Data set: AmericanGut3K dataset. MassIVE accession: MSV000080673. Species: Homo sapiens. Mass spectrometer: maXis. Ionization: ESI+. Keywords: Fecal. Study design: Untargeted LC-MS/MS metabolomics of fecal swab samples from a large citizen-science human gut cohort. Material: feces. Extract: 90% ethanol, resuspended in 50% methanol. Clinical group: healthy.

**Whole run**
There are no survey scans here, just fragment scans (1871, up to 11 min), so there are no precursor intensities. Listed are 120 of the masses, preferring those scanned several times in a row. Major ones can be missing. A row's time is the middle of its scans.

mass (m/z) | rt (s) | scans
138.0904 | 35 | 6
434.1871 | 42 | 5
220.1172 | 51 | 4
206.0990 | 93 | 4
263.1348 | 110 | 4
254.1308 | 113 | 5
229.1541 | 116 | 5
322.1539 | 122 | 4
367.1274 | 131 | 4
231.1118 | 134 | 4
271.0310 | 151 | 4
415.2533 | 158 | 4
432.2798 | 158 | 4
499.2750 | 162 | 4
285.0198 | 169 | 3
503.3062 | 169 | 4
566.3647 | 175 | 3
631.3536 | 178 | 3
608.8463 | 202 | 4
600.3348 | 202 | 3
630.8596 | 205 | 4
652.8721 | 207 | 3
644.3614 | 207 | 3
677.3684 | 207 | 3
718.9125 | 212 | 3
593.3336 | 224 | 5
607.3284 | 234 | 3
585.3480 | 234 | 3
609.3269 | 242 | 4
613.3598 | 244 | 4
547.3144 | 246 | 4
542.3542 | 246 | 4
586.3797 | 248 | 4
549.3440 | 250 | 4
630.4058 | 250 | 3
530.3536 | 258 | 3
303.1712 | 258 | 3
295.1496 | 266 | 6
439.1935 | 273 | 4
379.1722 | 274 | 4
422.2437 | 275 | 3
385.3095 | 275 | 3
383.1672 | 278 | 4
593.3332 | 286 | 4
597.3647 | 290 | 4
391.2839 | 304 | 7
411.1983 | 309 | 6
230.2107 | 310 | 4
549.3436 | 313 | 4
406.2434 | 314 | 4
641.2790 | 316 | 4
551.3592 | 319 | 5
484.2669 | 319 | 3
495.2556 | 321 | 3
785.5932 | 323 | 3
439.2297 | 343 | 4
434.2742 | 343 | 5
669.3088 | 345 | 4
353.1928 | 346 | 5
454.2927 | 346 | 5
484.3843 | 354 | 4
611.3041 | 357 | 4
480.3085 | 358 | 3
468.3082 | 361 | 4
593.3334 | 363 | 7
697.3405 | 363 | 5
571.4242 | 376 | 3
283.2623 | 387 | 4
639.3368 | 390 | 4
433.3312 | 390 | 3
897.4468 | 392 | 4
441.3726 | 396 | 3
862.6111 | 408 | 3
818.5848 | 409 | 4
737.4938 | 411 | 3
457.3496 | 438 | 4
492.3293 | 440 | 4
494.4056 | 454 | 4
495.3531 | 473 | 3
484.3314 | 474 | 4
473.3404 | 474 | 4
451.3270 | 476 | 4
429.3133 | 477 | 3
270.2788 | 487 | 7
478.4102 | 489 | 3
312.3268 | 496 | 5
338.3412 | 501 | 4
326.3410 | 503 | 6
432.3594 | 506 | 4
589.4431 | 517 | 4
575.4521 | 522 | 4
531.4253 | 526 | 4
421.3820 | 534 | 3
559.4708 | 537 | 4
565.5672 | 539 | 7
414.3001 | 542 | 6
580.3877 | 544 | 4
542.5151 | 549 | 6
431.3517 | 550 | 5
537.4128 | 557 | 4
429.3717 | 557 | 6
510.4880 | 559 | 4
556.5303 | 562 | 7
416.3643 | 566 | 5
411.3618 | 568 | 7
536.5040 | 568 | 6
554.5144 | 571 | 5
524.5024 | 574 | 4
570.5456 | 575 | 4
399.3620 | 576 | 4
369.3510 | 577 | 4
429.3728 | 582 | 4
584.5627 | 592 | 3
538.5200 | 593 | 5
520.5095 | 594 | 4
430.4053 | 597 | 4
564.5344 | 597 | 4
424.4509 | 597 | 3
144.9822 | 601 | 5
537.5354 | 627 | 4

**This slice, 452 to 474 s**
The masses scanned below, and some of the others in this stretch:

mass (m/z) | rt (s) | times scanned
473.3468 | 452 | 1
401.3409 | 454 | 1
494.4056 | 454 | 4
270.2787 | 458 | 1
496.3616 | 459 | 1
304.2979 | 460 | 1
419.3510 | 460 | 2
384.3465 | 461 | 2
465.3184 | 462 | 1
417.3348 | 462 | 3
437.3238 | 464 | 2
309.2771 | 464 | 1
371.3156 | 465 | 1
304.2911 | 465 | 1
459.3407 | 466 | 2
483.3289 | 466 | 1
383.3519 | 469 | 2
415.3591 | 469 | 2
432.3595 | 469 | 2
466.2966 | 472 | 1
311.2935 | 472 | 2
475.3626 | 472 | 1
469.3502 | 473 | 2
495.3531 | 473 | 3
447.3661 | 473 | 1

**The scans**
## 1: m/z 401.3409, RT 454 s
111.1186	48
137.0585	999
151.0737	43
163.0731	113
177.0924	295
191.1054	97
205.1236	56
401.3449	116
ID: C27H45O2+; most likely C27H44O2 as [M+H]+. No structure assigned. A better scan would help confirm this.
Chance of each structure for C27H44O2 [M+H]+:
- 2,8-dimethyl-2-(4,8,12-trimethyltridecyl)chromen-6-ol, Cc1cc(O)cc2c1OC(C)(CCCC(C)CCCC(C)CCCC(C)C)C=C2 11%
- CC(=CCCC(C)CCCC1(C)CCc2cc(O)cc(C)c2O1)CCCC(C)C 10%
- CC(=CCCC1(C)CCc2cc(O)cc(C)c2O1)CCCC(C)CCCC(C)C 7%
- CC(C)=CCCC(C)CCCC(C)CCCC1(C)CCc2cc(O)cc(C)c2O1 4%
- other 68%
Peak formulas, by exact mass:
- 137.0585 = C8H9O2+
- 151.0737 = C9H11O2+
- 191.1054 = C12H15O2+

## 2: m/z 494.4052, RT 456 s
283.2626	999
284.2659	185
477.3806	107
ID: The ion is C26H56NO7+. Much of the strong signal is not assigned to this ion.

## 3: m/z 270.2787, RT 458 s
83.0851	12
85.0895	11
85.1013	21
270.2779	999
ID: C17H36NO+; most likely C17H35NO as [M+H]+. No structure assigned.
Chance of each structure for C17H35NO [M+H]+:
- Capsi-amide, CC(=O)NCCCCCCCCCCCCC(C)C 11%
- other 89%
Peak formulas, by exact mass:
- 83.0851 = C6H11+
- 85.1013 = C6H13+
- 270.2779 = precursor

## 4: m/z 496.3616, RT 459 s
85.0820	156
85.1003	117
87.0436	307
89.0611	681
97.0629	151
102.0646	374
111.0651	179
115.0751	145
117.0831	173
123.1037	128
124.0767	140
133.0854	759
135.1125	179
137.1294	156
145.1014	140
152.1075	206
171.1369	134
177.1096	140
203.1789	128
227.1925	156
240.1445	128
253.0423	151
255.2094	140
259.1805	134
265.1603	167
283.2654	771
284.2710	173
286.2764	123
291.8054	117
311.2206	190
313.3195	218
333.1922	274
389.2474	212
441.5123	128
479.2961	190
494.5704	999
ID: Ion formula probably C28H50NO6+.

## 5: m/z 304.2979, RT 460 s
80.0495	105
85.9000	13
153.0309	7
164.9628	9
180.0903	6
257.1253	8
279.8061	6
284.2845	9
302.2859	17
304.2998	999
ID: The ion is C21H38N+. Likely class: Pyridines and derivatives.
Peak formulas, by exact mass:
- 80.0495 = C5H6N+
- 304.2998 = precursor

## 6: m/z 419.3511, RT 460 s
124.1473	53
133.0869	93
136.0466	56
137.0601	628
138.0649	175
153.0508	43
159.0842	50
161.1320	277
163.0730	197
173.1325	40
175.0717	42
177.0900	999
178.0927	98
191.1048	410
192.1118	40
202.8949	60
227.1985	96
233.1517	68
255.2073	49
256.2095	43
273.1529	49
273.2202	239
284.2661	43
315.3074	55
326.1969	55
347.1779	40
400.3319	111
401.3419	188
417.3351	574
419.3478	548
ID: The ion is C27H47O3+. Likely class: Prenol lipids.
Peak formulas, by exact mass:
- 137.0601 = C8H9O2+
- 161.1320 = C12H17+
- 173.1325 = C13H17+
- 177.0900 = C11H13O2+
- 191.1048 = C12H15O2+
- 227.1985 = C14H27O2+
- 233.1517 = C15H21O2+
- 273.2202 = C19H29O+
- 400.3319 = C27H44O2+•
- 401.3419 = C27H45O2+
- 419.3478 = precursor

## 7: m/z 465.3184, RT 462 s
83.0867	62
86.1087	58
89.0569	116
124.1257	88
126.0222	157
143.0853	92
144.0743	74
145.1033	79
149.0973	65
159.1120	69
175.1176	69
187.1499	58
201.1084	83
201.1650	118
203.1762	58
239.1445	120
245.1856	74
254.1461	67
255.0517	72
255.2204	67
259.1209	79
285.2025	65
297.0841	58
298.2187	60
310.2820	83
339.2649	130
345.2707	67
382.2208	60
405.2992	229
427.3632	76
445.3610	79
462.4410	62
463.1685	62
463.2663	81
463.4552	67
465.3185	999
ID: Ion formula probably C25H46NaO6+. A better scan would help confirm this.

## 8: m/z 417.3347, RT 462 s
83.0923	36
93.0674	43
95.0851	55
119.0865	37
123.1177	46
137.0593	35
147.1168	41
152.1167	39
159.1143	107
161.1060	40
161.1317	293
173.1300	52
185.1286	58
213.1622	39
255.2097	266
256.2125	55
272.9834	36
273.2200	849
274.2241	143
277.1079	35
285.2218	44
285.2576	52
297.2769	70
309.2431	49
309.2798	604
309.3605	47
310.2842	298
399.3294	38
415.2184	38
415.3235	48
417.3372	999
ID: C27H45O3+; most likely C27H44O3 as [M+H]+. No structure assigned. Likely class: Prenol lipids.
Chance of each structure for C27H44O3 [M+H]+:
- CC1CCC2(OC1)OC1CC3C4CCC5CCC(O)CC5(C)C4CCC3(C)C1C2C 14%
- Tigogenin, CC1CCC2(OC1)OC1CC3C4CCC5CC(O)CCC5(C)C4CCC3(C)C1C2C 8%
- CC1=C(CCC(C)CO)OC2CC3C4CCC5CC(O)CCC5(C)C4CCC3(C)C12 6%
- other 72%
Peak formulas, by exact mass:
- 95.0851 = C7H11+
- 137.0593 = C8H9O2+
- 147.1168 = C11H15+
- 161.1317 = C12H17+
- 213.1622 = C16H21+
- 255.2097 = C19H27+
- 273.2200 = C19H29O+
- 285.2218 = C20H29O+
- 285.2576 = C21H33+
- 297.2769 = C19H37O2+
- 309.2431 = C19H33O3+
- 309.2798 = C20H37O2+
- 417.3372 = precursor

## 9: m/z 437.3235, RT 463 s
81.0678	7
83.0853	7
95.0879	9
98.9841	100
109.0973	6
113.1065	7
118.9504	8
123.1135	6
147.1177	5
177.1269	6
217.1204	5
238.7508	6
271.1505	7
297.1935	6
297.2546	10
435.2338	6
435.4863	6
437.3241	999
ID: Ion formula probably C24H46NaO5+. This ion alone may not settle the call.
Peak formulas, by exact mass:
- 83.0853 = C6H11+
- 177.1269 = C12H17O+
- 271.1505 = C12H24NaO5+
- 297.2546 = C22H33+
- 437.3241 = precursor

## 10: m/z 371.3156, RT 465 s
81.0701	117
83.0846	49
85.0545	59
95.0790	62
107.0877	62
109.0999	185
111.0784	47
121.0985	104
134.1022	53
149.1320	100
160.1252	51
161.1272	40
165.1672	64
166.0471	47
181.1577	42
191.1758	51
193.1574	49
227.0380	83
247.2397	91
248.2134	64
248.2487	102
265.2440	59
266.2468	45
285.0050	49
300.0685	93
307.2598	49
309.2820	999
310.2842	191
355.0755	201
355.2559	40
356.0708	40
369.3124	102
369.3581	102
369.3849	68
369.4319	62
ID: Ion formula probably C22H43O4+. Much of the strong signal is not assigned to this ion.

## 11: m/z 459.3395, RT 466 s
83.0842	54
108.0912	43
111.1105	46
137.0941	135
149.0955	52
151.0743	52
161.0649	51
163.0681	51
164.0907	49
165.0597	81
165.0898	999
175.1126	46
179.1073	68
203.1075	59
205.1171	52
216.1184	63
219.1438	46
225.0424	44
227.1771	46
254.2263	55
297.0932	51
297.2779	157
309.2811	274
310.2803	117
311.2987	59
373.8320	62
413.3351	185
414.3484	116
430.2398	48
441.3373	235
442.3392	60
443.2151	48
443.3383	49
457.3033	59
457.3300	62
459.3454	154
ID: Losses from the precursor: CH2O2 to 413.3351. Small ions: 83.0842 C6H11+.

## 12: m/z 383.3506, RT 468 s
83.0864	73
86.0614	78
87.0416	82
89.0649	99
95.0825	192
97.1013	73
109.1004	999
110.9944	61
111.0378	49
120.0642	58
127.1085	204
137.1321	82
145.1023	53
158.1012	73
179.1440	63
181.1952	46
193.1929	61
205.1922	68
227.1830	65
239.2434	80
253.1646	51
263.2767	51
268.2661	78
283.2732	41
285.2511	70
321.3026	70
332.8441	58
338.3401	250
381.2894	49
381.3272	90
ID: Ion formula probably C24H47O3+.
Peak formulas, by exact mass:
- 83.0864 = C6H11+
- 97.1013 = C7H13+
- 109.1004 = C8H13+
- 137.1321 = C10H17+
- 181.1952 = C13H25+
- 193.1929 = C14H25+

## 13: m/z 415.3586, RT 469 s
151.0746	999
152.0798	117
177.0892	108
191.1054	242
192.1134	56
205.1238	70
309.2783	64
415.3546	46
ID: Ion formula probably C28H47O2+. Likely class: Prenol lipids.
Chance of each structure for C28H46O2 [M+H]+:
- CC(C)=CCCC(C)CCCC(C)CCCC1(C)CCc2cc(O)c(C)c(C)c2O1 28%
- CC(C)=CCCC(C)CCCC(C)CCCC1(C)CCc2c(C)c(O)cc(C)c2O1 13%
- other 59%
Peak formulas, by exact mass:
- 151.0746 = C9H11O2+
- 177.0892 = C11H13O2+
- 191.1054 = C12H15O2+
- 309.2783 = C20H37O2+
- 415.3546 = precursor

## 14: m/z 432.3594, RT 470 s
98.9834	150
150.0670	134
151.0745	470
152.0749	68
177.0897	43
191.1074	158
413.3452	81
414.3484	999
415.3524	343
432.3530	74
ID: Ion formula probably C26H46N3O2+. A better scan would help confirm this.
Peak formulas, by exact mass:
- 150.0670 = C9H10O2+•
- 151.0745 = C9H11O2+
- 177.0897 = C11H13O2+
- 414.3484 = C26H44N3O+
- 432.3530 = precursor

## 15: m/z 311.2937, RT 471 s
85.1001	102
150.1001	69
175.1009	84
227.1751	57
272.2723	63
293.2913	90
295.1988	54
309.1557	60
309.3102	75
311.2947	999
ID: C20H39O2+; most likely C20H38O2 as [M+H]+. No structure assigned.

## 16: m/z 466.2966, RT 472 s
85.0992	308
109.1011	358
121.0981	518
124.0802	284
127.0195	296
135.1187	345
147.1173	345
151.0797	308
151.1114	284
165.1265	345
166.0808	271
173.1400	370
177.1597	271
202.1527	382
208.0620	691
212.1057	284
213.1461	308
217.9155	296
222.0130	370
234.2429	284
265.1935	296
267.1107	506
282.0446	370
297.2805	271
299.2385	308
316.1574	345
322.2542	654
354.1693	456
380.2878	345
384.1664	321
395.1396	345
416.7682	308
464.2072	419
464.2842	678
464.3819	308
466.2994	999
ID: Ion formula probably C26H44NO4S+. A better scan would help confirm this.

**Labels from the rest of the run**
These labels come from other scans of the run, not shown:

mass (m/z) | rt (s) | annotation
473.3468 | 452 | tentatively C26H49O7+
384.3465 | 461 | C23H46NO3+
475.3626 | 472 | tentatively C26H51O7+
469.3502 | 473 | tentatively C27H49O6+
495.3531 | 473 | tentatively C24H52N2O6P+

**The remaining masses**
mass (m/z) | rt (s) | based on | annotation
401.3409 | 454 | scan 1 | probably C27H44O2 [M+H]+
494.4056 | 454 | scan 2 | probably C26H56NO7+ (the spectrum may be mixed)
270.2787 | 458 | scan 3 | probably C17H35NO [M+H]+
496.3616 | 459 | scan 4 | tentatively C28H50NO6+
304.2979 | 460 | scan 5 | C21H38N+
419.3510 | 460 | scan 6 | C27H47O3+
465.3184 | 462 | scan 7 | tentatively C25H46NaO6+
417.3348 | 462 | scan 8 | probably C27H44O3 [M+H]+
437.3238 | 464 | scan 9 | tentatively C24H46NaO5+
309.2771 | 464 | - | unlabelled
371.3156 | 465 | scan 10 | tentatively C22H43O4+ (the spectrum may be mixed)
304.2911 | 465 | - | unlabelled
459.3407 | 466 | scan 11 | unlabelled
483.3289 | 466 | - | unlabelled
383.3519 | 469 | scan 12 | tentatively C24H47O3+
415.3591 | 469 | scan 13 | tentatively C28H47O2+
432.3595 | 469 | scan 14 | tentatively C26H46N3O2+
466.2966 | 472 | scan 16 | tentatively C26H44NO4S+
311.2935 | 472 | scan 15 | probably C20H38O2 [M+H]+
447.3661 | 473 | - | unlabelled